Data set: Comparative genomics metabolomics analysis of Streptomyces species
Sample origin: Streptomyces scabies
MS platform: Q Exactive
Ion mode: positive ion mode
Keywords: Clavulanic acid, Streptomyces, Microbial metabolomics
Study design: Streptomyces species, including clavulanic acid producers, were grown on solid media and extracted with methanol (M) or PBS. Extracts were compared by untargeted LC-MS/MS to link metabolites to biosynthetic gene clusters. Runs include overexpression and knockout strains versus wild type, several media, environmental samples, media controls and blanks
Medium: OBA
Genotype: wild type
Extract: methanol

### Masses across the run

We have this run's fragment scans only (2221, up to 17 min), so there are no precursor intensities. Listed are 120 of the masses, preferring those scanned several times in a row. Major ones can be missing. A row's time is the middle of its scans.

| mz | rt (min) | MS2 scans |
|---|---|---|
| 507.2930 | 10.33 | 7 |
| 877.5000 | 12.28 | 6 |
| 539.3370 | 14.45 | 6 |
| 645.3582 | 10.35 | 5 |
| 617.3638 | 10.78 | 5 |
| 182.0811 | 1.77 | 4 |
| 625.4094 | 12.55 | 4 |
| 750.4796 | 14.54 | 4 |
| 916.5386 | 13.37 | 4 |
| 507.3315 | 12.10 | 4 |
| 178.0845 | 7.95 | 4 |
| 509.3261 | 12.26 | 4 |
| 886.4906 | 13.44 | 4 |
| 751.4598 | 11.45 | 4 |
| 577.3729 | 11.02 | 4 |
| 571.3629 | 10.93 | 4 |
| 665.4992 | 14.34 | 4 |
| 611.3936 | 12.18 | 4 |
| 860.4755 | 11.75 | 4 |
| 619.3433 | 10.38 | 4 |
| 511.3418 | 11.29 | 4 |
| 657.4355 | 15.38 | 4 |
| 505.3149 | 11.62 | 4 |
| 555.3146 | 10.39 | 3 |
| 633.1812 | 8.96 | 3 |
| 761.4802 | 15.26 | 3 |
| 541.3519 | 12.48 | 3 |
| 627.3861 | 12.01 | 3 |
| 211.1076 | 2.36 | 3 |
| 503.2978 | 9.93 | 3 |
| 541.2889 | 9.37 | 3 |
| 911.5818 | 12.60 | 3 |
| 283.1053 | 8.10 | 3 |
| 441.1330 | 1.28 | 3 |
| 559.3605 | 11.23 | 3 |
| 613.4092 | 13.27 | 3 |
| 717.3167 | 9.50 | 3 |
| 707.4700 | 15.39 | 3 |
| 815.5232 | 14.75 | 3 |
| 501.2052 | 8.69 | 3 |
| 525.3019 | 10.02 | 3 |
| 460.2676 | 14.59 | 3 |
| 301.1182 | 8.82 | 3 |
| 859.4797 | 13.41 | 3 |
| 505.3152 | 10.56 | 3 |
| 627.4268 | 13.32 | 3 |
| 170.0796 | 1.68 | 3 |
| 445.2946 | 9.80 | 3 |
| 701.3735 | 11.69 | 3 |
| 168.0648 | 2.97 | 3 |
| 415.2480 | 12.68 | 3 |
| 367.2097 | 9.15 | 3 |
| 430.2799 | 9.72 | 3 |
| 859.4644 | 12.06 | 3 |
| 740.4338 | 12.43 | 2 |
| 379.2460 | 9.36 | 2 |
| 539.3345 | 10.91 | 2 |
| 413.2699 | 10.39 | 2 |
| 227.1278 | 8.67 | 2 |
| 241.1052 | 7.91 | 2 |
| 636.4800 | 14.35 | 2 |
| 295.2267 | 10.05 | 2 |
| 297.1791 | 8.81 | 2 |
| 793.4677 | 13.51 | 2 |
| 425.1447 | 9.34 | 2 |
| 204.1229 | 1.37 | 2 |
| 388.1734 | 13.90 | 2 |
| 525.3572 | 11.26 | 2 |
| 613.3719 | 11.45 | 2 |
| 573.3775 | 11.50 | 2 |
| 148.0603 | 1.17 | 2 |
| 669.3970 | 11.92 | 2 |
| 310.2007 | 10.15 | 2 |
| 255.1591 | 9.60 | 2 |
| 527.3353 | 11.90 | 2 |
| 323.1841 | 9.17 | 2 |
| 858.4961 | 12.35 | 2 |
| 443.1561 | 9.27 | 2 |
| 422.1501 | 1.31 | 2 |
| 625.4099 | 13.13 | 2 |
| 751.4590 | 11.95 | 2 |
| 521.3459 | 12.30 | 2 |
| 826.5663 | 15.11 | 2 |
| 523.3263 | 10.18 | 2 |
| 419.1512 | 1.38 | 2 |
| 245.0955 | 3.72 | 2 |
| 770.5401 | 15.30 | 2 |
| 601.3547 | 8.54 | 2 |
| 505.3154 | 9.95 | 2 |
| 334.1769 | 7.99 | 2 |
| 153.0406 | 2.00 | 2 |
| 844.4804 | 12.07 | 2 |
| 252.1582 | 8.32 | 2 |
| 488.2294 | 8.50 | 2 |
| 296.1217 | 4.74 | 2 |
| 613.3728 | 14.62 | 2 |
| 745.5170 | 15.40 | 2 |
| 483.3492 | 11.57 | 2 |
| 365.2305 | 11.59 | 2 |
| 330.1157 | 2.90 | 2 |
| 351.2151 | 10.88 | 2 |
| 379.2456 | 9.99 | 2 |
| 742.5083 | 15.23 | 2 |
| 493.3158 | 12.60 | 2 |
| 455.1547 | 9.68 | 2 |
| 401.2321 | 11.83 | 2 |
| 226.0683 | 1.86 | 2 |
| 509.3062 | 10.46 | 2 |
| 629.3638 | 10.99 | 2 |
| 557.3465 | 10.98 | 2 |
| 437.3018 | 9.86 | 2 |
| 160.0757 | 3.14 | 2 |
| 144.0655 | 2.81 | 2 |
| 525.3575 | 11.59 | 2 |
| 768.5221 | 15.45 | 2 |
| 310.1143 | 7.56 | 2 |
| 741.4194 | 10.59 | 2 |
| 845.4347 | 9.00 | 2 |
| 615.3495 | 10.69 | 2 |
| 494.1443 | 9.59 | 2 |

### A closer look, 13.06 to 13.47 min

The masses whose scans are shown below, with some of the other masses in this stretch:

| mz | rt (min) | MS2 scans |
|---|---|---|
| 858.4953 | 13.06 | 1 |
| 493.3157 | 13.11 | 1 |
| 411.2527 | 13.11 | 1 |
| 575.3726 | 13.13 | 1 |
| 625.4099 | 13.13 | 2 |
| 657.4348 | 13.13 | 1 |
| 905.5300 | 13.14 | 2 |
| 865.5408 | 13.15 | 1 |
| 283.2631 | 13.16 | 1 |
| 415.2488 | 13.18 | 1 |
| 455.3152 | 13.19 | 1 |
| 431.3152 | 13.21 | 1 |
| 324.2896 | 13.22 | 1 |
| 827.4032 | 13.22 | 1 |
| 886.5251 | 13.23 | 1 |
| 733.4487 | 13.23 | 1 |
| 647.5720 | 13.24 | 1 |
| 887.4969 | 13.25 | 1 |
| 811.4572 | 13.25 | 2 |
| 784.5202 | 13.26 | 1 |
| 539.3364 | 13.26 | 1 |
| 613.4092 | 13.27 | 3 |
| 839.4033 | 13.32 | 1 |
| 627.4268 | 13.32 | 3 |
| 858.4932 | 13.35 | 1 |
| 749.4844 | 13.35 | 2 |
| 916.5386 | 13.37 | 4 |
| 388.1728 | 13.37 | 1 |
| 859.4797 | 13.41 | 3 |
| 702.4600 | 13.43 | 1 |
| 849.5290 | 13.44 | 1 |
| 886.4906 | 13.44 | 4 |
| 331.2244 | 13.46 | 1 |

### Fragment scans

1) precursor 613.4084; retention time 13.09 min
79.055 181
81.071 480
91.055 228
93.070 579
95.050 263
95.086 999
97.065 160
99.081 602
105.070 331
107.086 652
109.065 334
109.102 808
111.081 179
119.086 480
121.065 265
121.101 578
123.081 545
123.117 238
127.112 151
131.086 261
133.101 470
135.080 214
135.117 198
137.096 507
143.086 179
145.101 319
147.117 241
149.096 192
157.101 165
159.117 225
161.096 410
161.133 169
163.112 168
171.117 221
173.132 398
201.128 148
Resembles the [M+H]+ spectrum of carbenoxolone (CC1(C(=O)O)CCC2(C)CCC3(C)C(=CC(=O)C4C5(C)CCC(OC(=O)CCC(=O)O)C(C)(C)C5CCC43C)C2C1, m/z 571.3629); the precursor differs by +C3H6. Likely C37H56O7, observed as [M+H]+. Treat the relationship as a lead only.
Peaks: 79.055 = C6H7+; 81.071 = C6H9+; 91.055 = C7H7+; 93.070 = C7H9+; 95.050 = C6H7O+; 95.086 = C7H11+; 97.065 = C6H9O+; 105.070 = C8H9+; 107.086 = C8H11+; 109.065 = C7H9O+; 109.102 = C8H13+; 119.086 = C9H11+; 121.065 = C8H9O+; 121.101 = C9H13+; 123.081 = C8H11O+; 123.117 = C9H15+; 131.086 = C10H11+; 133.101 = C10H13+; 135.080 = C9H11O+; 135.117 = C10H15+; 137.096 = C9H13O+; 143.086 = C11H11+; 145.101 = C11H13+; 147.117 = C11H15+; 149.096 = C10H13O+; 157.101 = C12H13+; 159.117 = C12H15+; 161.096 = C11H13O+; 161.133 = C12H17+; 163.112 = C11H15O+; 171.117 = C13H15+; 173.132 = C13H17+

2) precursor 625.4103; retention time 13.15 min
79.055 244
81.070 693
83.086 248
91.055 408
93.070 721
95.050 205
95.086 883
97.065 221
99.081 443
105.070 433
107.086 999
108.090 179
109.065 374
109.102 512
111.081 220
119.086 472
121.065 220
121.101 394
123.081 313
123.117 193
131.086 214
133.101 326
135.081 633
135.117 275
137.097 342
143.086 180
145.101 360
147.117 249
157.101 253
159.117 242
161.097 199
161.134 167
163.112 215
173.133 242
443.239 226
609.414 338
Ranked ion formulas (unconfirmed): C38H57O7+ 0.70. If right, neutral C38H56O7, [M+H]+. Assuming C38H57O7+: peaks explained: 173.133 C13H17+, 163.112 C11H15O+, 161.134 C12H17+, 161.097 C11H13O+, 159.117 C12H15+, 157.101 C12H13+, 147.117 C11H15+, 145.101 C11H13+, 143.086 C11H11+, 137.097 C9H13O+, 135.117 C10H15+, 135.081 C9H11O+, 133.101 C10H13+, 131.086 C10H11+, 123.117 C9H15+, 123.081 C8H11O+, 121.101 C9H13+, 121.065 C8H9O+, 119.086 C9H11+, 111.081 C7H11O+, 109.102 C8H13+, 109.065 C7H9O+, 107.086 C8H11+, 105.070 C8H9+, 99.081 C6H11O+, 97.065 C6H9O+, 95.086 C7H11+, 95.050 C6H7O+, 93.070 C7H9+, 91.055 C7H7+, 83.086 C6H11+, 81.070 C6H9+, 79.055 C6H7+. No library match.

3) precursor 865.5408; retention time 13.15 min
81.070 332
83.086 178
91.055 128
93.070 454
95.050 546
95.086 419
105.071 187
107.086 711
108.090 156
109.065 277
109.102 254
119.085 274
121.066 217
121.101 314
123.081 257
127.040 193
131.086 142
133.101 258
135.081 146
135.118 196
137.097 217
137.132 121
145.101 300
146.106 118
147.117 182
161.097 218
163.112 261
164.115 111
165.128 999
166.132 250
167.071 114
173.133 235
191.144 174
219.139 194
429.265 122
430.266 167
Small ions: 173.133 C13H17+, 167.071 C9H11O3+, 165.128 C11H17O+, 163.112 C11H15O+, 147.117 C11H15+, 145.101 C11H13+, 137.132 C10H17+, 137.097 C9H13O+, 133.101 C10H13+, 127.040 C6H7O3+, 123.081 C8H11O+, 121.101 C9H13+, 119.085 C9H11+, 109.102 C8H13+, 109.065 C7H9O+, 107.086 C8H11+, 95.086 C7H11+, 95.050 C6H7O+, 93.070 C7H9+, 81.070 C6H9+. No formula scored well. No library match.

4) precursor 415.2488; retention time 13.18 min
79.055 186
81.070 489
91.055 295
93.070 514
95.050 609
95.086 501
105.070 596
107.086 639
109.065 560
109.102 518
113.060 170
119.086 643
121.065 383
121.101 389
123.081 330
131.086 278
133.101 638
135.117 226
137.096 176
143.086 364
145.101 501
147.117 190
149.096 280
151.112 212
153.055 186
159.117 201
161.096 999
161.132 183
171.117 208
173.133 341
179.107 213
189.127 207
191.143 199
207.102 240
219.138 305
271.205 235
Composition C25H35O5+; not identified further.
Peaks: 79.055 = C6H7+; 81.070 = C6H9+; 91.055 = C7H7+; 93.070 = C7H9+; 95.050 = C6H7O+; 95.086 = C7H11+; 105.070 = C8H9+; 107.086 = C8H11+; 109.065 = C7H9O+; 109.102 = C8H13+; 113.060 = C6H9O2+; 119.086 = C9H11+; 121.065 = C8H9O+; 121.101 = C9H13+; 123.081 = C8H11O+; 131.086 = C10H11+; 133.101 = C10H13+; 135.117 = C10H15+; 137.096 = C9H13O+; 143.086 = C11H11+; 145.101 = C11H13+; 147.117 = C11H15+; 149.096 = C10H13O+; 151.112 = C10H15O+; 153.055 = C8H9O3+; 159.117 = C12H15+; 161.096 = C11H13O+; 161.132 = C12H17+; 171.117 = C13H15+; 173.133 = C13H17+; 179.107 = C11H15O2+; 189.127 = C13H17O+; 191.143 = C13H19O+; 207.102 = C12H15O3+; 219.138 = C14H19O2+; 271.205 = C19H27O+

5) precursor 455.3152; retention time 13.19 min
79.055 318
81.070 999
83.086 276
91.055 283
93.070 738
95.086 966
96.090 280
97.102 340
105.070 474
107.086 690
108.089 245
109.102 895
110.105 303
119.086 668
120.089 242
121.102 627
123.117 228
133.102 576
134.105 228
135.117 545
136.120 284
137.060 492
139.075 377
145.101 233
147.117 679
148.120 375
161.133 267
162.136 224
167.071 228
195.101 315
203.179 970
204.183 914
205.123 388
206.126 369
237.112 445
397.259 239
Ion C29H43O4+, likely [M+H]+ of C29H42O4; structure open.
Peaks: 79.055 = C6H7+; 81.070 = C6H9+; 83.086 = C6H11+; 91.055 = C7H7+; 93.070 = C7H9+; 95.086 = C7H11+; 97.102 = C7H13+; 105.070 = C8H9+; 107.086 = C8H11+; 109.102 = C8H13+; 119.086 = C9H11+; 121.102 = C9H13+; 123.117 = C9H15+; 133.102 = C10H13+; 135.117 = C10H15+; 137.060 = C8H9O2+; 139.075 = C8H11O2+; 145.101 = C11H13+; 147.117 = C11H15+; 161.133 = C12H17+; 167.071 = C9H11O3+; 195.101 = C11H15O3+; 203.179 = C15H23+; 205.123 = C13H17O2+; 237.112 = C13H17O4+

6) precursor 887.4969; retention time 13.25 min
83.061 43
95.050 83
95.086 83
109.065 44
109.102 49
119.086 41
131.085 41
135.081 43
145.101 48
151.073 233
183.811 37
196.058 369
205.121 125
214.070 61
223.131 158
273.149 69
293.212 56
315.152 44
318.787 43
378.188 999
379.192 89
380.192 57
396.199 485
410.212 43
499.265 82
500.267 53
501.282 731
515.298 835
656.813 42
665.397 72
Tentative composition C46H73NNaO14+. What was isolated is the M+1 isotope of that ion.

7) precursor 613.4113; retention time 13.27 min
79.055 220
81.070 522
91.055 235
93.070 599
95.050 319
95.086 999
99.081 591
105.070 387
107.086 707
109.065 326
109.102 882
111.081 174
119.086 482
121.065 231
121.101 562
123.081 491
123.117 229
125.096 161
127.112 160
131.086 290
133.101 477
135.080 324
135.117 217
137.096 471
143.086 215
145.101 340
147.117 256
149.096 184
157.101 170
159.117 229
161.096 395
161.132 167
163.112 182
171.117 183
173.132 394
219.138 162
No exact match. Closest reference: carbenoxolone, CC1(C(=O)O)CCC2(C)CCC3(C)C(=CC(=O)C4C5(C)CCC(OC(=O)CCC(=O)O)C(C)(C)C5CCC43C)C2C1 ([M+H]+ 571.3629), shifted by +42.0470 (+C3H6). Ion C37H57O7+, neutral C37H56O7. The formula is firmer than the structure.
Peaks: 79.055 = C6H7+; 81.070 = C6H9+; 91.055 = C7H7+; 93.070 = C7H9+; 95.050 = C6H7O+; 95.086 = C7H11+; 105.070 = C8H9+; 107.086 = C8H11+; 109.065 = C7H9O+; 109.102 = C8H13+; 119.086 = C9H11+; 121.065 = C8H9O+; 121.101 = C9H13+; 123.081 = C8H11O+; 123.117 = C9H15+; 125.096 = C8H13O+; 131.086 = C10H11+; 133.101 = C10H13+; 135.080 = C9H11O+; 135.117 = C10H15+; 137.096 = C9H13O+; 143.086 = C11H11+; 145.101 = C11H13+; 147.117 = C11H15+; 149.096 = C10H13O+; 157.101 = C12H13+; 159.117 = C12H15+; 161.096 = C11H13O+; 161.132 = C12H17+; 163.112 = C11H15O+; 171.117 = C13H15+; 173.132 = C13H17+

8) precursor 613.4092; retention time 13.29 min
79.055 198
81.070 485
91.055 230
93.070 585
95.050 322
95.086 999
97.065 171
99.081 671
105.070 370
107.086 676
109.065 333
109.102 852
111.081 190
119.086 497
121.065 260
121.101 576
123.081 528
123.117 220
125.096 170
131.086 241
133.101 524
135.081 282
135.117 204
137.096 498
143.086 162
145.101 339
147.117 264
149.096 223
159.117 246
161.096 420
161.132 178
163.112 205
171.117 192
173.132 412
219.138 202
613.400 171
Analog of carbenoxolone (CC1(C(=O)O)CCC2(C)CCC3(C)C(=CC(=O)C4C5(C)CCC(OC(=O)CCC(=O)O)C(C)(C)C5CCC43C)C2C1); mass difference +42.0470, +C3H6. That gives C37H56O7 ([M+H]+). The formula is firmer than the structure.
Peaks: 79.055 = C6H7+; 81.070 = C6H9+; 91.055 = C7H7+; 93.070 = C7H9+; 95.050 = C6H7O+; 95.086 = C7H11+; 97.065 = C6H9O+; 105.070 = C8H9+; 107.086 = C8H11+; 109.065 = C7H9O+; 109.102 = C8H13+; 119.086 = C9H11+; 121.065 = C8H9O+; 121.101 = C9H13+; 123.081 = C8H11O+; 123.117 = C9H15+; 125.096 = C8H13O+; 131.086 = C10H11+; 133.101 = C10H13+; 135.081 = C9H11O+; 135.117 = C10H15+; 137.096 = C9H13O+; 143.086 = C11H11+; 145.101 = C11H13+; 147.117 = C11H15+; 149.096 = C10H13O+; 159.117 = C12H15+; 161.096 = C11H13O+; 161.132 = C12H17+; 163.112 = C11H15O+; 171.117 = C13H15+; 173.132 = C13H17+

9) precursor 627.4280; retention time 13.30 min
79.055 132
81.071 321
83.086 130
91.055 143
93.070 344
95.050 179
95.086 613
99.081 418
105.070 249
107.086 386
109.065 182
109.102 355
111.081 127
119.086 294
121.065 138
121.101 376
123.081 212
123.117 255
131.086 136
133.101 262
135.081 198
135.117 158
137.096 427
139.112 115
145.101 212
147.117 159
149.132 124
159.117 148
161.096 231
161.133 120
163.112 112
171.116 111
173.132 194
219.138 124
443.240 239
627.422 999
Ranked ion formulas (unconfirmed): C35H63O7S+ 0.62. If right, neutral C35H62O7S, [M+H]+. Assuming C35H63O7S+: assigned product ions: 219.138 C14H19O2+, 173.132 C13H17+, 171.116 C13H15+, 163.112 C11H15O+, 161.133 C12H17+, 161.096 C11H13O+, 159.117 C12H15+, 149.132 C11H17+, 147.117 C11H15+, 145.101 C11H13+, 139.112 C9H15O+, 137.096 C9H13O+, 135.117 C10H15+, 135.081 C9H11O+, 133.101 C10H13+, 131.086 C10H11+, 123.117 C9H15+, 123.081 C8H11O+, 121.101 C9H13+, 121.065 C8H9O+, 119.086 C9H11+, 111.081 C7H11O+, 109.102 C8H13+, 109.065 C7H9O+, 107.086 C8H11+, 105.070 C8H9+, 99.081 C6H11O+, 95.086 C7H11+, 95.050 C6H7O+, 93.070 C7H9+, 91.055 C7H7+, 83.086 C6H11+, 81.071 C6H9+, 79.055 C6H7+. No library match.

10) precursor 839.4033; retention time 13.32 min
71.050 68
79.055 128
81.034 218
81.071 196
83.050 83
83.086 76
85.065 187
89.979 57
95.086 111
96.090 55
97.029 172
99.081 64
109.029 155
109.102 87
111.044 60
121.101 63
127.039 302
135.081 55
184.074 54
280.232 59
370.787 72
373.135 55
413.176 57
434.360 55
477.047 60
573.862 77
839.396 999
Small ions: 135.081 C9H11O+, 127.039 C6H7O3+, 121.101 C9H13+, 111.044 C6H7O2+, 109.102 C8H13+, 109.029 C6H5O2+, 97.029 C5H5O2+, 85.065 C5H9O+, 83.086 C6H11+. No formula scored well. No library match.

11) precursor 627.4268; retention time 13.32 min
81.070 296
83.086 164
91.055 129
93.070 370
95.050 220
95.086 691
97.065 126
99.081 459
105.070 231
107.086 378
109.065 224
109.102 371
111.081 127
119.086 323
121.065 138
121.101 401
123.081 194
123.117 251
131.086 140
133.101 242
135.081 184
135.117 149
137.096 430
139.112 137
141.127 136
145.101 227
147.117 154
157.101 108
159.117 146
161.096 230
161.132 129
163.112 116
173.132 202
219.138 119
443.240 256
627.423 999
Level 3: related to the [M+H]+ ion of carbenoxolone, CC1(C(=O)O)CCC2(C)CCC3(C)C(=CC(=O)C4C5(C)CCC(OC(=O)CCC(=O)O)C(C)(C)C5CCC43C)C2C1, with +C4H8 (+56.0626 Da). So [M+H]+ of C38H58O7. The formula is firmer than the structure.
Peaks: 81.070 = C6H9+; 83.086 = C6H11+; 91.055 = C7H7+; 93.070 = C7H9+; 95.050 = C6H7O+; 95.086 = C7H11+; 105.070 = C8H9+; 107.086 = C8H11+; 109.065 = C7H9O+; 109.102 = C8H13+; 111.081 = C7H11O+; 119.086 = C9H11+; 121.065 = C8H9O+; 121.101 = C9H13+; 123.081 = C8H11O+; 123.117 = C9H15+; 131.086 = C10H11+; 133.101 = C10H13+; 135.081 = C9H11O+; 135.117 = C10H15+; 139.112 = C9H15O+; 145.101 = C11H13+; 147.117 = C11H15+; 157.101 = C12H13+; 159.117 = C12H15+; 161.096 = C11H13O+; 161.132 = C12H17+; 163.112 = C11H15O+; 173.132 = C13H17+; 627.423 = C38H59O7+ (precursor)

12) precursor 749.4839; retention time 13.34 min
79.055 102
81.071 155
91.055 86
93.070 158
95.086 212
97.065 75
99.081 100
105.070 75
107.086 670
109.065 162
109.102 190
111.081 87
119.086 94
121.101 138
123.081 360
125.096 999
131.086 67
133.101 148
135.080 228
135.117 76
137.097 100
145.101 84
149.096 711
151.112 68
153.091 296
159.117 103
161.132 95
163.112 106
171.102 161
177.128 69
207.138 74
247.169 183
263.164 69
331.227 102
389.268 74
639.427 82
Composition C42H69O11+; not identified further.
Peaks: 79.055 = C6H7+; 81.071 = C6H9+; 91.055 = C7H7+; 93.070 = C7H9+; 95.086 = C7H11+; 97.065 = C6H9O+; 99.081 = C6H11O+; 105.070 = C8H9+; 107.086 = C8H11+; 109.065 = C7H9O+; 109.102 = C8H13+; 111.081 = C7H11O+; 119.086 = C9H11+; 121.101 = C9H13+; 123.081 = C8H11O+; 125.096 = C8H13O+; 131.086 = C10H11+; 133.101 = C10H13+; 135.080 = C9H11O+; 135.117 = C10H15+; 137.097 = C9H13O+; 145.101 = C11H13+; 149.096 = C10H13O+; 151.112 = C10H15O+; 153.091 = C9H13O2+; 159.117 = C12H15+; 161.132 = C12H17+; 163.112 = C11H15O+; 171.102 = C9H15O3+; 177.128 = C12H17O+; 207.138 = C13H19O2+; 247.169 = C16H23O2+; 263.164 = C16H23O3+; 331.227 = C21H31O3+; 389.268 = C24H37O4+; 639.427 = C39H59O7+

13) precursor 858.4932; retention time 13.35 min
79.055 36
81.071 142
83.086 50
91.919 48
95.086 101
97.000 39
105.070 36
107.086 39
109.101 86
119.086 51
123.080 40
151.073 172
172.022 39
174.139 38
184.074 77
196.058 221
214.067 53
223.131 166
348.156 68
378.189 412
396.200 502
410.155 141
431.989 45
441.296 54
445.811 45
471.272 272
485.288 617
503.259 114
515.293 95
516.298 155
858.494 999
Small ions: 119.086 C9H11+, 109.101 C8H13+, 107.086 C8H11+, 105.070 C8H9+, 95.086 C7H11+, 83.086 C6H11+. No formula scored well. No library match.

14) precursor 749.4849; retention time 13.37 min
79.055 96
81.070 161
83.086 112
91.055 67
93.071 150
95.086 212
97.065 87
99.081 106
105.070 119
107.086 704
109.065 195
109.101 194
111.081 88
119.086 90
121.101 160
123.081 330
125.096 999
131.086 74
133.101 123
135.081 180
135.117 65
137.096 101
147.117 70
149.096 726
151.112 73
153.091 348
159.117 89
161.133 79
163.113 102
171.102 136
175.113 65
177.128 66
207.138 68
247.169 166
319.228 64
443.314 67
Composition C42H69O11+; not identified further.
Peaks: 79.055 = C6H7+; 81.070 = C6H9+; 83.086 = C6H11+; 91.055 = C7H7+; 93.071 = C7H9+; 95.086 = C7H11+; 97.065 = C6H9O+; 99.081 = C6H11O+; 105.070 = C8H9+; 107.086 = C8H11+; 109.065 = C7H9O+; 109.101 = C8H13+; 111.081 = C7H11O+; 119.086 = C9H11+; 121.101 = C9H13+; 123.081 = C8H11O+; 125.096 = C8H13O+; 131.086 = C10H11+; 133.101 = C10H13+; 135.081 = C9H11O+; 135.117 = C10H15+; 137.096 = C9H13O+; 147.117 = C11H15+; 149.096 = C10H13O+; 151.112 = C10H15O+; 153.091 = C9H13O2+; 159.117 = C12H15+; 161.133 = C12H17+; 163.113 = C11H15O+; 171.102 = C9H15O3+; 175.113 = C12H15O+; 177.128 = C12H17O+; 207.138 = C13H19O2+; 247.169 = C16H23O2+; 319.228 = C20H31O3+

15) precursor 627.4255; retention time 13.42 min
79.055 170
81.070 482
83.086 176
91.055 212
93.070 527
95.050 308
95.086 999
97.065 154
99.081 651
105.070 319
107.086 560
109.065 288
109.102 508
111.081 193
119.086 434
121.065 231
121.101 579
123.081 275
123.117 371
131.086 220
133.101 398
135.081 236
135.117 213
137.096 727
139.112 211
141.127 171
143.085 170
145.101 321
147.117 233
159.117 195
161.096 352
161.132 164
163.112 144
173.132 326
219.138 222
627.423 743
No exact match. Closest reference: carbenoxolone, CC1(C(=O)O)CCC2(C)CCC3(C)C(=CC(=O)C4C5(C)CCC(OC(=O)CCC(=O)O)C(C)(C)C5CCC43C)C2C1 ([M+H]+ 571.3629), shifted by +56.0626 (+C4H8). Likely C38H58O7, observed as [M+H]+. Treat the relationship as a lead only.
Peaks: 79.055 = C6H7+; 81.070 = C6H9+; 83.086 = C6H11+; 91.055 = C7H7+; 93.070 = C7H9+; 95.050 = C6H7O+; 95.086 = C7H11+; 105.070 = C8H9+; 107.086 = C8H11+; 109.065 = C7H9O+; 109.102 = C8H13+; 111.081 = C7H11O+; 119.086 = C9H11+; 121.065 = C8H9O+; 121.101 = C9H13+; 123.081 = C8H11O+; 123.117 = C9H15+; 131.086 = C10H11+; 133.101 = C10H13+; 135.081 = C9H11O+; 135.117 = C10H15+; 139.112 = C9H15O+; 143.085 = C11H11+; 145.101 = C11H13+; 147.117 = C11H15+; 159.117 = C12H15+; 161.096 = C11H13O+; 161.132 = C12H17+; 163.112 = C11H15O+; 173.132 = C13H17+; 627.423 = C38H59O7+ (precursor)

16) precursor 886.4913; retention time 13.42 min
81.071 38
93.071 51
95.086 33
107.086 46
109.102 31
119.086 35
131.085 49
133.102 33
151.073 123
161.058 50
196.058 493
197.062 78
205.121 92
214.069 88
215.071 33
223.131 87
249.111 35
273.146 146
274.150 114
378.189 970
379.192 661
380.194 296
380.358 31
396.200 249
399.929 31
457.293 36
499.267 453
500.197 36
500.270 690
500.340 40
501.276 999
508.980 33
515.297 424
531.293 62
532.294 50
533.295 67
Tentative composition C46H73NNaO14+.
Peaks: 93.071 = C7H9+; 107.086 = C8H11+; 131.085 = C10H11+; 151.073 = C7H12NaO2+; 161.058 = C8H10NaO2+; 196.058 = C7H11NNaO4+; 205.121 = C11H18NaO2+; 214.069 = C7H13NNaO5+; 223.131 = C11H20NaO3+; 273.146 = C15H22NaO3+; 378.189 = C18H29NNaO6+; 396.200 = C18H31NNaO7+; 499.267 = C27H40NaO7+; 500.270 = C21H42NO12+; 531.293 = C28H44NaO8+; 533.295 = C24H46NaO11+
Possible structures for C46H73NO14 [M+Na]+ (probability): CC=CC1OC(O)(C(C)C(O)C(C)C2OC(=O)C(OC)=CC(C)=CC(C)C(O)C(CC)C(=O)C(C)CC(C)=CC=CC2OC)CC(OC2CC(O)C(OC(N)=O)C(C)O2)C1C (in silico) 15%; none of these 85%

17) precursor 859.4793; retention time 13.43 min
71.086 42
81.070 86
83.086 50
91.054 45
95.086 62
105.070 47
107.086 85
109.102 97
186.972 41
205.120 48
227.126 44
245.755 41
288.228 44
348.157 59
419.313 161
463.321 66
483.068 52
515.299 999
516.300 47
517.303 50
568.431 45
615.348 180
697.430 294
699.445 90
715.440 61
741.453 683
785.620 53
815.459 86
Small ions: 109.102 C8H13+, 107.086 C8H11+, 95.086 C7H11+, 81.070 C6H9+. No formula scored well. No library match.

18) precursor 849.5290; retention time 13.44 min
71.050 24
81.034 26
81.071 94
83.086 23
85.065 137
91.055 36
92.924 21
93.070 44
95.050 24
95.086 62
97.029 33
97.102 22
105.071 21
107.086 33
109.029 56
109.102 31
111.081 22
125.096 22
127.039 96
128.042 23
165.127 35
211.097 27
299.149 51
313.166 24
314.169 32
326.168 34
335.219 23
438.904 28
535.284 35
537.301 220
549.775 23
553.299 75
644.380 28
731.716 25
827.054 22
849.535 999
Small ions: 165.127 C11H17O+, 127.039 C6H7O3+, 125.096 C8H13O+, 111.081 C7H11O+, 107.086 C8H11+, 95.086 C7H11+, 95.050 C6H7O+, 93.070 C7H9+, 85.065 C5H9O+, 81.034 C5H5O+. No formula scored well. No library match.

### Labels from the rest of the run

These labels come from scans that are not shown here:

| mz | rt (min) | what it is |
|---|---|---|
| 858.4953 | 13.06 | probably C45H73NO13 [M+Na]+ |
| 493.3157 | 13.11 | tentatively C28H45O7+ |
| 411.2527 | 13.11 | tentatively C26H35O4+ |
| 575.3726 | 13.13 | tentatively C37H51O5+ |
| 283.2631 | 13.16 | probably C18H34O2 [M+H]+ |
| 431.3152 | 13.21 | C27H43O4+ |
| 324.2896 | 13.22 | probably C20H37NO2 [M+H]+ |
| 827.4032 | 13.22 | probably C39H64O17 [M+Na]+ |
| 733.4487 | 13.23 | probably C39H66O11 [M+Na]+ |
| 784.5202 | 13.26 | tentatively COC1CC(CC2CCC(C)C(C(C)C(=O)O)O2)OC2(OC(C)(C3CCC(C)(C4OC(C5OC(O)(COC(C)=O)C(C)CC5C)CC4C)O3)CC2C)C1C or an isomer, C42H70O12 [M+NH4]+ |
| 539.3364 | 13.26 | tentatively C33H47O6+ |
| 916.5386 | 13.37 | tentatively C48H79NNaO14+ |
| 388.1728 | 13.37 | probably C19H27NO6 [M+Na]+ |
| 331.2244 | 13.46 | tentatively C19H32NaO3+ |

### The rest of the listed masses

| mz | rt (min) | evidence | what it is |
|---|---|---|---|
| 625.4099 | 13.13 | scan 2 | unknown |
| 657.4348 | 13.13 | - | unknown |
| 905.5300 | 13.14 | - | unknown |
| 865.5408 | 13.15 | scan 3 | unknown |
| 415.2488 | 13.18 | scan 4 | C25H35O5+ |
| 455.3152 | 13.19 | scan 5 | probably C29H42O4 [M+H]+ |
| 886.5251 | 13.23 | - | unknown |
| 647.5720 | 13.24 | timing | probably [2M+H]+ of the molecule that gives 324.2896 (C20H37NO2) |
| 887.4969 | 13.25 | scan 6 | perhaps an isotope peak of C46H73NNaO14+ |
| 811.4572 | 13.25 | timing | probably [M+2Na-H]+ of the molecule that gives 784.5202 (C42H70O12) |
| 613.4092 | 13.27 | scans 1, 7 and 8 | probably C37H56O7 [M+H]+ |
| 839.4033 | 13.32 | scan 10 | unknown |
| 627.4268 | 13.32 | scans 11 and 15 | probably C38H58O7 [M+H]+ |
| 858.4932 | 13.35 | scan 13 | unknown |
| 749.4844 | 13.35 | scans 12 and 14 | C42H69O11+ |
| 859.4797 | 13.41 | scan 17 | unknown |
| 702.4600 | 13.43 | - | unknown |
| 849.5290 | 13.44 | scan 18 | unknown |
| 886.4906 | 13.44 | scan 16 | tentatively C46H73NNaO14+ |

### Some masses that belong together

- At 13.22 min, 2 masses probably come from one molecule, C20H37NO2: 324.2896 [M+H]+ and 647.5720 [2M+H]+.
- At 13.26 min, 2 masses probably come from one molecule, tentatively COC1CC(CC2CCC(C)C(C(C)C(=O)O)O2)OC2(OC(C)(C3CCC(C)(C4OC(C5OC(O)(COC(C)=O)C(C)CC5C)CC4C)O3)CC2C)C1C or an isomer (C42H70O12): 784.5202 [M+NH4]+ and 811.4572 [M+2Na-H]+.